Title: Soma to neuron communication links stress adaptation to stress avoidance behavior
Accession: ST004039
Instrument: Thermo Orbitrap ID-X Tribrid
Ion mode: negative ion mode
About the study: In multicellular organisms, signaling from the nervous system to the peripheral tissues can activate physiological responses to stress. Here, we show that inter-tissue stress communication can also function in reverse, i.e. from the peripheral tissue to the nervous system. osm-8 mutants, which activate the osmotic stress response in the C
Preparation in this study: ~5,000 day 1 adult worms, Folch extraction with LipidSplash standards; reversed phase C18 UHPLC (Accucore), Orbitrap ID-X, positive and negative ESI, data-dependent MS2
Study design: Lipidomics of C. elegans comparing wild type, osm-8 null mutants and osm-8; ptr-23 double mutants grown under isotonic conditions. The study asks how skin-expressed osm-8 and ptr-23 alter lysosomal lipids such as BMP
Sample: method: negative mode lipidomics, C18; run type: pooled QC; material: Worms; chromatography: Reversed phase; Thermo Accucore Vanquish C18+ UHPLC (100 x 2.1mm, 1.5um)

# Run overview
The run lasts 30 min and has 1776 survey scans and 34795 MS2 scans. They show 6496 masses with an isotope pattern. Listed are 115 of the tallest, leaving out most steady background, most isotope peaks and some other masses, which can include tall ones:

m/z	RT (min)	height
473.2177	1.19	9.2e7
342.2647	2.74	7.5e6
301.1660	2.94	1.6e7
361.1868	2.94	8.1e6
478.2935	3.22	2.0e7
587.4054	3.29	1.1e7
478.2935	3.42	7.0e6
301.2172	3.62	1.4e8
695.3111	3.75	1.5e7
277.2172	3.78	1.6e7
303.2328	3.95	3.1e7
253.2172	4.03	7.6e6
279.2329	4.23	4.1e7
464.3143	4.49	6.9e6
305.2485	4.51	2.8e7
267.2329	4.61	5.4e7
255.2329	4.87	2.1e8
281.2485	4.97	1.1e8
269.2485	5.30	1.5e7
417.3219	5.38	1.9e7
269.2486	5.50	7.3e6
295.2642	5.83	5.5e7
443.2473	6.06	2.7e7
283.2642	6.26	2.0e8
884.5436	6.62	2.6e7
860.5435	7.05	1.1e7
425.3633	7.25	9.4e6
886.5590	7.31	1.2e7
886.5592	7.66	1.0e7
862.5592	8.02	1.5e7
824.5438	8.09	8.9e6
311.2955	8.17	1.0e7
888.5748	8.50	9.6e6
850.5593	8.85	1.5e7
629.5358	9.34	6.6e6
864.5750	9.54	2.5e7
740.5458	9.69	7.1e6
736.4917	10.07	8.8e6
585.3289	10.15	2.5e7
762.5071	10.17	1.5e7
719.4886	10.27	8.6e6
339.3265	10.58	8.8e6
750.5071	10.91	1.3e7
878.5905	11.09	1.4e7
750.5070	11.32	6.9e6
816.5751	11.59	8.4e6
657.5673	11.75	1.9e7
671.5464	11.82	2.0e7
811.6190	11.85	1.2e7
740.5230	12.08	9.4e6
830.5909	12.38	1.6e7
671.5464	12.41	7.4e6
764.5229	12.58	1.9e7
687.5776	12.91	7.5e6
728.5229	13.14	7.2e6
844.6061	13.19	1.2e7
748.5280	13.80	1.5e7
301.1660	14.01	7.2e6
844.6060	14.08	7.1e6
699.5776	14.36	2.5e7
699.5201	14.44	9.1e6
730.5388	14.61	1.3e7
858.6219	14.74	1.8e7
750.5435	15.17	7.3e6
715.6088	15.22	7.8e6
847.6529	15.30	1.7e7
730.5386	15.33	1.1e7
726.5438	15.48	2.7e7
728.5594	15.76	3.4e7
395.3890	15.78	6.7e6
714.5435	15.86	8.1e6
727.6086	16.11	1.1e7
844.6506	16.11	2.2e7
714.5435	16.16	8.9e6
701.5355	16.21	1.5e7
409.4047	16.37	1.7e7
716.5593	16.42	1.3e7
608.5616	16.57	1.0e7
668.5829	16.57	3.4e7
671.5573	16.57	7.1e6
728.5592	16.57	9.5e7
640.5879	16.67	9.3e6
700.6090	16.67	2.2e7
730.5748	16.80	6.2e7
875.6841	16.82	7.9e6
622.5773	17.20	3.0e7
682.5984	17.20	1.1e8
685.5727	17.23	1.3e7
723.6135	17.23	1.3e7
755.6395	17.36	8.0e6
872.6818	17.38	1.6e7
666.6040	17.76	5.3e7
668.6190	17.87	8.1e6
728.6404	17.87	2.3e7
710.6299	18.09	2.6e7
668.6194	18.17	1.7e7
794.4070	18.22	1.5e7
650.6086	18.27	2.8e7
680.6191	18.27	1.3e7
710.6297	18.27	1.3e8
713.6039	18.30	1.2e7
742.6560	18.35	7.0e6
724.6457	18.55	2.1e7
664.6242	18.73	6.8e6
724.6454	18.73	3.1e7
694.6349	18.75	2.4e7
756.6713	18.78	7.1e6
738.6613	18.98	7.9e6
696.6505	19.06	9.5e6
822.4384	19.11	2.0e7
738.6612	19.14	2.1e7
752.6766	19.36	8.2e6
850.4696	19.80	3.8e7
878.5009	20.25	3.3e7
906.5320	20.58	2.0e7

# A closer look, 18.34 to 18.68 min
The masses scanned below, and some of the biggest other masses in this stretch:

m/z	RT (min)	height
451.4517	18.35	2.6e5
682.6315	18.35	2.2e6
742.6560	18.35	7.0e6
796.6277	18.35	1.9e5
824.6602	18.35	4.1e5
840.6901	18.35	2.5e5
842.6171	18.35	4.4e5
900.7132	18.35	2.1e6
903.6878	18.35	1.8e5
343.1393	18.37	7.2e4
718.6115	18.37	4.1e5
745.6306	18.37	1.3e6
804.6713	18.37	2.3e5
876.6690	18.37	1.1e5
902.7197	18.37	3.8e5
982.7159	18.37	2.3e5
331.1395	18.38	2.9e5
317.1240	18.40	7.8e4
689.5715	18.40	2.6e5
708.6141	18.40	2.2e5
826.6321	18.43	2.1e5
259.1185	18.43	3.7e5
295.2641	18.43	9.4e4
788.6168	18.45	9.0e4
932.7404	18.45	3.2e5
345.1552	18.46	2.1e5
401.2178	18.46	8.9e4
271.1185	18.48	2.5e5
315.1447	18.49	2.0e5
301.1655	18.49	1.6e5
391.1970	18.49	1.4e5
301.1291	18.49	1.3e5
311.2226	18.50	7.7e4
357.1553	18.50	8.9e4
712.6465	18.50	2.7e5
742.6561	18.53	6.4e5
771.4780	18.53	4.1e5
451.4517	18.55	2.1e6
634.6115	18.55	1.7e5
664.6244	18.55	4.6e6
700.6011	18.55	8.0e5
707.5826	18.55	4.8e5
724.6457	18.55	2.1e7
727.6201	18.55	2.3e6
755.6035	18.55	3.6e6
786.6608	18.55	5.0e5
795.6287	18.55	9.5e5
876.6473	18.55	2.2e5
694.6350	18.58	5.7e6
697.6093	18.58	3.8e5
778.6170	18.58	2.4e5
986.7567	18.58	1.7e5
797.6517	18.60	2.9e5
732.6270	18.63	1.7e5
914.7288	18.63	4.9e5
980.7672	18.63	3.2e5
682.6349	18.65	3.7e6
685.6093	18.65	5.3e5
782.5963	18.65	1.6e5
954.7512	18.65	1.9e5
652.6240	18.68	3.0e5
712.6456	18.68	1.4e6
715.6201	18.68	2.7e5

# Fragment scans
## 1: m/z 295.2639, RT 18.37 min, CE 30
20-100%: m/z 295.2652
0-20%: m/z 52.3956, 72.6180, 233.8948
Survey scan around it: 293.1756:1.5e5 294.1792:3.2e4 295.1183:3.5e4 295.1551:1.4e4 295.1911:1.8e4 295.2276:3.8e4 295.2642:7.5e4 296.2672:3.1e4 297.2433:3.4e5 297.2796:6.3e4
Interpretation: Tentative composition C19H35O2-. Possibly formed in the source. The spectrum may be mixed.

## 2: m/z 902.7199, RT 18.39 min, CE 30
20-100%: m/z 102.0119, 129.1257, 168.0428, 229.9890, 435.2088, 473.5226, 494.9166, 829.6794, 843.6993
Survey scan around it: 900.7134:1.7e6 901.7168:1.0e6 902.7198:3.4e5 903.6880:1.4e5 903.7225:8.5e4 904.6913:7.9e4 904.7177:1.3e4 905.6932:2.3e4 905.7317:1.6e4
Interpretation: Tentative composition C51H98NO11-. The selected precursor is its M+2 isotope peak.

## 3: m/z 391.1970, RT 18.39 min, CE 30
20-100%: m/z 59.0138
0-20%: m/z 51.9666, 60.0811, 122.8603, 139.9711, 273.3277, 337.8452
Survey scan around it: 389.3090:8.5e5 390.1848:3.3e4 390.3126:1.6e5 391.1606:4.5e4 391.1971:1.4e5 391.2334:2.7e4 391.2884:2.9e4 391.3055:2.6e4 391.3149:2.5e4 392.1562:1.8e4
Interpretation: The ion is C18H31O9-. This scan alone may not settle the call. The spectrum may be mixed.
Peak formulas, by exact mass:
  m/z 59.0138 C2H3O2-

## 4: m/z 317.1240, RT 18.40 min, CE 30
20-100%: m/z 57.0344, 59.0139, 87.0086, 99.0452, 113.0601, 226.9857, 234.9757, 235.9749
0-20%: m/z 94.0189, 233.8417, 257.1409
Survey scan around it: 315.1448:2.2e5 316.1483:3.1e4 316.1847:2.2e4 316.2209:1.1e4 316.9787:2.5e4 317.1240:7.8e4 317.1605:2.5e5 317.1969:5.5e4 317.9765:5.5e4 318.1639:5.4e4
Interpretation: The ion is C14H21O8-. This scan alone may not settle the call. The spectrum may be mixed.
Peak formulas, by exact mass:
  m/z 57.0344 C3H5O-
  m/z 59.0139 C2H3O2-
  m/z 87.0086 C3H3O3-
  m/z 99.0452 C5H7O2-
  m/z 113.0601 C6H9O2-

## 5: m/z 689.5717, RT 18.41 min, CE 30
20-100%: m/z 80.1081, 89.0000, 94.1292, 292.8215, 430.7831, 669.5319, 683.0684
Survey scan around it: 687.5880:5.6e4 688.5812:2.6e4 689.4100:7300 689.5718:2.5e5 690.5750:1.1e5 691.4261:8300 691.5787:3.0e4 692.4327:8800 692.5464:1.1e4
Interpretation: Tentative composition C43H77O6-. This ion alone may not settle the call. Much of the strong signal is not assigned to this ion.

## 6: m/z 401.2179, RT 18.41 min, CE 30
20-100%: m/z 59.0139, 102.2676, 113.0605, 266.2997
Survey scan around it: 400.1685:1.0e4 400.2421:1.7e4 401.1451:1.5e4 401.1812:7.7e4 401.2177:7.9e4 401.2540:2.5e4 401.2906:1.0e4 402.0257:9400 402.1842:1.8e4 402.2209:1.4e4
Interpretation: The ion is C20H33O8-. The spectrum may be mixed.
Peak formulas, by exact mass:
  m/z 59.0139 C2H3O2-
  m/z 113.0605 C6H9O2-

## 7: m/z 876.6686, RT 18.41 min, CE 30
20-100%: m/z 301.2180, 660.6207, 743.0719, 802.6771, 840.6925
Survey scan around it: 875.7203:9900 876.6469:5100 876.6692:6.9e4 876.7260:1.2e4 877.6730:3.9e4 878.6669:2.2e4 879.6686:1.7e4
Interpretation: Tentative composition C48H95NO10P-. This scan alone may not settle the call.

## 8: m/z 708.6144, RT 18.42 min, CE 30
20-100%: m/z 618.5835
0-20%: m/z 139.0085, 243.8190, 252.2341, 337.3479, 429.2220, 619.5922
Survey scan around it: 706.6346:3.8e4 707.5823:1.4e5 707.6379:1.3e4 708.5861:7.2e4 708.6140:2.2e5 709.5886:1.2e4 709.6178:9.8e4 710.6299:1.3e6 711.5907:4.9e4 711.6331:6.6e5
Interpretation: Tentative composition C43H82NO6-. This ion alone may not settle the call.
Peak formulas, by exact mass:
  m/z 252.2341 C16H30NO-
  m/z 337.3479 C23H45O-
  m/z 618.5835 C40H76NO3-

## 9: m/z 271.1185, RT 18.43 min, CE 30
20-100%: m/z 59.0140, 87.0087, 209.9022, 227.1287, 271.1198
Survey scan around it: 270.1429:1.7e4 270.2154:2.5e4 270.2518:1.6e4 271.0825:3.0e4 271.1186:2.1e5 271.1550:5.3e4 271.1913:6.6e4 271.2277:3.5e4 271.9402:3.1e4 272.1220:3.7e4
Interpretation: The ion is C13H19O6-.
Peak formulas, by exact mass:
  m/z 59.0140 C2H3O2-
  m/z 87.0087 C3H3O3-
  m/z 227.1287 C12H19O4-
  m/z 271.1198 precursor

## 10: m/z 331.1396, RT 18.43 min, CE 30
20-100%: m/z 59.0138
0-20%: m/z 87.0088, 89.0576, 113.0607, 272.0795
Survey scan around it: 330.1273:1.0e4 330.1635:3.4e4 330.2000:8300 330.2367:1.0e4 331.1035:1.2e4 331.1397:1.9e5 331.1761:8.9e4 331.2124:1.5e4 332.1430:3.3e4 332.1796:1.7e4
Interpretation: The ion is C15H23O8-.
Peak formulas, by exact mass:
  m/z 59.0138 C2H3O2-
  m/z 87.0088 C3H3O3-
  m/z 113.0607 C6H9O2-

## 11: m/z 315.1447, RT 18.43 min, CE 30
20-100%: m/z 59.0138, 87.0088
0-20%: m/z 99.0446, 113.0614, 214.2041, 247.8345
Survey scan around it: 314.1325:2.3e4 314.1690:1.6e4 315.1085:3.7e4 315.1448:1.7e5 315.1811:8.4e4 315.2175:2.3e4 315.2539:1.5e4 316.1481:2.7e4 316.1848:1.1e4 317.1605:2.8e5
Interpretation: The ion is C15H23O7-.
Peak formulas, by exact mass:
  m/z 59.0138 C2H3O2-
  m/z 87.0088 C3H3O3-
  m/z 99.0446 C5H7O2-
  m/z 113.0614 C6H9O2-

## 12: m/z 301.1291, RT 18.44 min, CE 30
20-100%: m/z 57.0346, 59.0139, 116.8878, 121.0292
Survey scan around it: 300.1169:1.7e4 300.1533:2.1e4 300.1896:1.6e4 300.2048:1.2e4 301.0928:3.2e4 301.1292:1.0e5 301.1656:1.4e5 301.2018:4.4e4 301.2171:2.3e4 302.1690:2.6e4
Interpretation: The ion is C14H21O7-.
Peak formulas, by exact mass:
  m/z 57.0346 C3H5O-
  m/z 59.0139 C2H3O2-
  m/z 121.0292 C7H5O2-

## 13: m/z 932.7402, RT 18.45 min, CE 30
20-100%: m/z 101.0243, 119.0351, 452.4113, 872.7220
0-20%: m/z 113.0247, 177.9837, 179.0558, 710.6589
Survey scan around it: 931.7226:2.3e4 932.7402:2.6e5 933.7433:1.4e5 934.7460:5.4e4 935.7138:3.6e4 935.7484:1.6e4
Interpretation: C52H102NO12-; most likely C50H99NO10 as [M+CH3COO]-. No structure assigned.
Peak formulas, by exact mass:
  m/z 101.0243 C4H5O3-
  m/z 113.0247 C5H5O3-
  m/z 119.0351 C4H7O4-
  m/z 179.0558 C6H11O6-
  m/z 452.4113 C28H54NO3-
  m/z 872.7220 C50H98NO10-

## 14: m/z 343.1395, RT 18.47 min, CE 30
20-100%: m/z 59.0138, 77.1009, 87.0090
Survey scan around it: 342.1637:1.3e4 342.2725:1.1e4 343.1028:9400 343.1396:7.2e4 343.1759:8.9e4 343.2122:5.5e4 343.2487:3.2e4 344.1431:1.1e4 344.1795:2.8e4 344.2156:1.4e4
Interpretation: The ion is C16H23O8-.
Peak formulas, by exact mass:
  m/z 59.0138 C2H3O2-
  m/z 87.0090 C3H3O3-

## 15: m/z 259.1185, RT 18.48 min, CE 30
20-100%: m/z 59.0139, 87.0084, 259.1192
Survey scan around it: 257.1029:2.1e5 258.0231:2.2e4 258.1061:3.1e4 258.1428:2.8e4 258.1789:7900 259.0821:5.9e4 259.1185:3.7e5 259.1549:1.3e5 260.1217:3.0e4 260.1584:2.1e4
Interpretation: The ion is C12H19O6-.
Peak formulas, by exact mass:
  m/z 59.0139 C2H3O2-
  m/z 87.0084 C3H3O3-
  m/z 259.1192 precursor

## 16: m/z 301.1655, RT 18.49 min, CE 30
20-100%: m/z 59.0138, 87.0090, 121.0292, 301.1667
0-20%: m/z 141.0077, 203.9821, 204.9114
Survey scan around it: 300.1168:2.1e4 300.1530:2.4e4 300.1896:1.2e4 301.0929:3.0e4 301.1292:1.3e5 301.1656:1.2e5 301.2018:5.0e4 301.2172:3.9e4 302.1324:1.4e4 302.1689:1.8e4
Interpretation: The ion is C15H25O6-.
Peak formulas, by exact mass:
  m/z 59.0138 C2H3O2-
  m/z 87.0090 C3H3O3-
  m/z 121.0292 C7H5O2-
  m/z 301.1667 precursor

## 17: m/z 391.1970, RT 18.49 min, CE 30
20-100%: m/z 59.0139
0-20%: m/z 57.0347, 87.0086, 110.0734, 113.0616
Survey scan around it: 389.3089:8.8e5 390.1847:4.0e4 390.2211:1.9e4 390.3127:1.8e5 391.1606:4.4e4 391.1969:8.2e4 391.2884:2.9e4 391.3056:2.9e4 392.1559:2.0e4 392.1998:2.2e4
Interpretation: The ion is C18H31O9-.
Peak formulas, by exact mass:
  m/z 57.0347 C3H5O-
  m/z 59.0139 C2H3O2-
  m/z 87.0086 C3H3O3-
  m/z 113.0616 C6H9O2-

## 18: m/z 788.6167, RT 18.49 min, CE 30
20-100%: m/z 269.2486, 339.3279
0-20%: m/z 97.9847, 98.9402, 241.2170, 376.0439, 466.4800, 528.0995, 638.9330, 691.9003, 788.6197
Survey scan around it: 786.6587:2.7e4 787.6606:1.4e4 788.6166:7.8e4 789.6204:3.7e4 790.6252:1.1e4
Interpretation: Lipid PE 39:0 (C44H88NO8P, [M-H]-); chains and positions are not fixed.
Peak formulas, by exact mass:
  m/z 241.2170 C15H29O2-
  m/z 269.2486 C17H33O2-
  m/z 339.3279 C22H43O2-
  m/z 788.6197 precursor

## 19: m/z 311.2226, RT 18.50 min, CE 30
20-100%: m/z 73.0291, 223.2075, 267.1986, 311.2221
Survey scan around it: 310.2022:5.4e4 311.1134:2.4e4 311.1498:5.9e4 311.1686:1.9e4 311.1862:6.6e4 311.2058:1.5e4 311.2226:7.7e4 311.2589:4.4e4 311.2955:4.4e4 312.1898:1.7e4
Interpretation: The ion is C18H31O4-.
Peak formulas, by exact mass:
  m/z 73.0291 C3H5O2-
  m/z 223.2075 C15H27O-
  m/z 311.2221 precursor

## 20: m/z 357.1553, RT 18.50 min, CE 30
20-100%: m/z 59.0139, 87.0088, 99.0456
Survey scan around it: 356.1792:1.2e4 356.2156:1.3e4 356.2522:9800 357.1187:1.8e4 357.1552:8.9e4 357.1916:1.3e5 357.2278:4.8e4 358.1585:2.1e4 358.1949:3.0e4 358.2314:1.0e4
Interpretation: The ion is C17H25O8-.
Peak formulas, by exact mass:
  m/z 59.0139 C2H3O2-
  m/z 87.0088 C3H3O3-
  m/z 99.0456 C5H7O2-

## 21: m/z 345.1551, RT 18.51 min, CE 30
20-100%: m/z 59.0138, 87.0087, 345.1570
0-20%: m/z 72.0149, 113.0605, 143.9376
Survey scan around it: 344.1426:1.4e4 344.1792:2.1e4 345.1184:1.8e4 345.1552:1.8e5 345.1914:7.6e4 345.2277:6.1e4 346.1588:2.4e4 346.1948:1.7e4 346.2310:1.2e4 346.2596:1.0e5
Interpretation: The ion is C16H25O8-.
Peak formulas, by exact mass:
  m/z 59.0138 C2H3O2-
  m/z 87.0087 C3H3O3-
  m/z 113.0605 C6H9O2-
  m/z 345.1570 precursor

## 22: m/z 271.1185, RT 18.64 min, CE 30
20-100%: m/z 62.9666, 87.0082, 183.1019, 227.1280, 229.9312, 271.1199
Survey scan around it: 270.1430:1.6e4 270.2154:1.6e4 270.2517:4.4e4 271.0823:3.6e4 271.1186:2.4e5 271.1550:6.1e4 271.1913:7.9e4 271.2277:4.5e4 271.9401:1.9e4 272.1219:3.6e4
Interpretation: Tentative composition C13H19O6-.
Peak formulas, by exact mass:
  m/z 87.0082 C3H3O3-
  m/z 183.1019 C10H15O3-
  m/z 227.1280 C12H19O4-
  m/z 271.1199 precursor

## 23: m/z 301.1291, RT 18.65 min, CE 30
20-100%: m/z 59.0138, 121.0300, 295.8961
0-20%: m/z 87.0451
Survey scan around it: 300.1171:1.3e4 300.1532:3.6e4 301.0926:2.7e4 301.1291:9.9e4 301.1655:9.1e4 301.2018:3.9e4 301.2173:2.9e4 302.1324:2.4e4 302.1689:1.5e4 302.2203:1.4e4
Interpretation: The ion is C14H21O7-. This scan alone may not settle the call. The spectrum may be mixed.
Peak formulas, by exact mass:
  m/z 59.0138 C2H3O2-
  m/z 87.0451 C4H7O2-
  m/z 121.0300 C7H5O2-

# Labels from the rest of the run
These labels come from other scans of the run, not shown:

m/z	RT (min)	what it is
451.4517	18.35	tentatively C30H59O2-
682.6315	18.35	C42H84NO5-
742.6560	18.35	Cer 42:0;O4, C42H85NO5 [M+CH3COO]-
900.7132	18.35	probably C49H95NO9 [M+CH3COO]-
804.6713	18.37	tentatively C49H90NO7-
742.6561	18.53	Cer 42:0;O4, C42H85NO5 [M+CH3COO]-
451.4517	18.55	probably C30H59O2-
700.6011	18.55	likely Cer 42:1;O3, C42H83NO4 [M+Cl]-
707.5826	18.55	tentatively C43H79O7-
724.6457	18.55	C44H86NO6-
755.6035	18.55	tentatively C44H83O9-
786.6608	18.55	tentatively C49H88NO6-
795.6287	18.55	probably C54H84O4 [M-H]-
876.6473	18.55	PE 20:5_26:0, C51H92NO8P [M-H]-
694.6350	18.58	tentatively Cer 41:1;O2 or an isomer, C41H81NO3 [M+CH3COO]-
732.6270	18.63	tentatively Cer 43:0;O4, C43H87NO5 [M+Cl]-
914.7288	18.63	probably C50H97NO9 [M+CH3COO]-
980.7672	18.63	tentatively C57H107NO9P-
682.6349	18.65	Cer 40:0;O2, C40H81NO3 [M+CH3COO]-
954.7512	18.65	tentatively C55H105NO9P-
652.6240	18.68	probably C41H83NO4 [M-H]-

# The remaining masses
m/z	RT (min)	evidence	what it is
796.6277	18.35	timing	probably [M+CF3COO]- of the molecule that gives 742.6560 (Cer 42:0;O4)
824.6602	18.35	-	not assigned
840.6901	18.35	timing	probably [M-H]- of the molecule that gives 900.7132 (C49H95NO9)
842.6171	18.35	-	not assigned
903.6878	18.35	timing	probably [M+NO3]- of the molecule that gives 900.7132 (C49H95NO9)
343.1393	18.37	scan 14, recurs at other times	C16H23O8- (perhaps background, or a peak's tail)
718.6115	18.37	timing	probably [M+Cl]- of the molecule that gives 742.6560 (Cer 42:0;O4)
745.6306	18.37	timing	probably [M+NO3]- of the molecule that gives 742.6560 (Cer 42:0;O4)
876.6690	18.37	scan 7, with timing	tentatively C48H95NO10P-, though it may just be [M+Cl]- of the molecule that gives 900.7132 (C49H95NO9)
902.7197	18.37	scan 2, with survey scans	probably an isotope peak of 900.7132
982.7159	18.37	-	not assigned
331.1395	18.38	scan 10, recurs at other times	C15H23O8- (perhaps background, or a peak's tail)
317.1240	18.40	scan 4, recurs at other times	probably C14H21O8- (the spectrum may be mixed) (perhaps background, or a peak's tail)
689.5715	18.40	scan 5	tentatively C43H77O6- (the spectrum may be mixed)
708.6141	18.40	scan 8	tentatively C43H82NO6-
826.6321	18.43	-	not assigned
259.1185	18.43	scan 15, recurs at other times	C12H19O6- (perhaps background, or a peak's tail)
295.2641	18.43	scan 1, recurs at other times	tentatively C19H35O2- (the spectrum may be mixed) (perhaps background, or a peak's tail)
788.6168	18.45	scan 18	PE 39:0, C44H88NO8P [M-H]-
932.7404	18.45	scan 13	probably C50H99NO10 [M+CH3COO]-
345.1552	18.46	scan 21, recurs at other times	C16H25O8- (perhaps background, or a peak's tail)
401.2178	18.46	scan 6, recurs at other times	C20H33O8- (the spectrum may be mixed) (perhaps background, or a peak's tail)
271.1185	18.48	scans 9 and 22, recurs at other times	C13H19O6- (perhaps background, or a peak's tail)
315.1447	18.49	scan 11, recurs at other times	C15H23O7- (perhaps background, or a peak's tail)
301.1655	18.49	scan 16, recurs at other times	C15H25O6- (perhaps background, or a peak's tail)
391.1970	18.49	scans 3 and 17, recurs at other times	probably C18H31O9- (the spectrum may be mixed) (perhaps background, or a peak's tail)
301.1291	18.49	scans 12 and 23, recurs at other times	C14H21O7- (perhaps background, or a peak's tail)
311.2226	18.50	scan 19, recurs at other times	C18H31O4- (perhaps background, or a peak's tail)
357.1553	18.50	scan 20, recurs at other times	C17H25O8- (perhaps background, or a peak's tail)
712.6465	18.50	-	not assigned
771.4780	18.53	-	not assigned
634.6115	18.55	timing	probably [M-H]- of the molecule that gives 694.6350 (tentatively Cer 41:1;O2 or an isomer)
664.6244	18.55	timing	probably [M-H]- of the molecule that gives 700.6011 (likely Cer 42:1;O3)
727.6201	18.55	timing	probably [M+NO3]- of the molecule that gives 700.6011 (likely Cer 42:1;O3)
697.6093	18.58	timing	probably [M+NO3]- of the molecule that gives 694.6350 (tentatively Cer 41:1;O2 or an isomer)
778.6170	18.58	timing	probably [M+CF3COO]- of the molecule that gives 700.6011 (likely Cer 42:1;O3)
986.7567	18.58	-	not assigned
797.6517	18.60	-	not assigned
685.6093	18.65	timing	probably [M+NO3]- of the molecule that gives 682.6349 (Cer 40:0;O2)
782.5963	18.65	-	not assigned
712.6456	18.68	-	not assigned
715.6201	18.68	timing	probably [M+NO3]- of the molecule that gives 652.6240 (C41H83NO4)

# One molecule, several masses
- At 18.35 min, 4 masses probably come from one molecule, Cer 42:0;O4 (C42H85NO5): 742.6560 [M+CH3COO]-, 718.6115 [M+Cl]-, 745.6306 [M+NO3]- and 796.6277 [M+CF3COO]-.
- At 18.35 min, 3 masses probably come from one molecule, C49H95NO9: 900.7132 [M+CH3COO]-, 840.6901 [M-H]- and 903.6878 [M+NO3]-.
- At 18.55 min, 4 masses probably come from one molecule, likely Cer 42:1;O3 (C42H83NO4): 700.6011 [M+Cl]-, 664.6244 [M-H]-, 727.6201 [M+NO3]- and 778.6170 [M+CF3COO]-.
- At 18.58 min, 3 masses probably come from one molecule, tentatively Cer 41:1;O2 or an isomer (C41H81NO3): 694.6350 [M+CH3COO]-, 634.6115 [M-H]- and 697.6093 [M+NO3]-.
- At 18.65 min, 2 masses probably come from one molecule, Cer 40:0;O2 (C40H81NO3): 682.6349 [M+CH3COO]- and 685.6093 [M+NO3]-.
- At 18.68 min, 2 masses probably come from one molecule, C41H83NO4: 652.6240 [M-H]- and 715.6201 [M+NO3]-.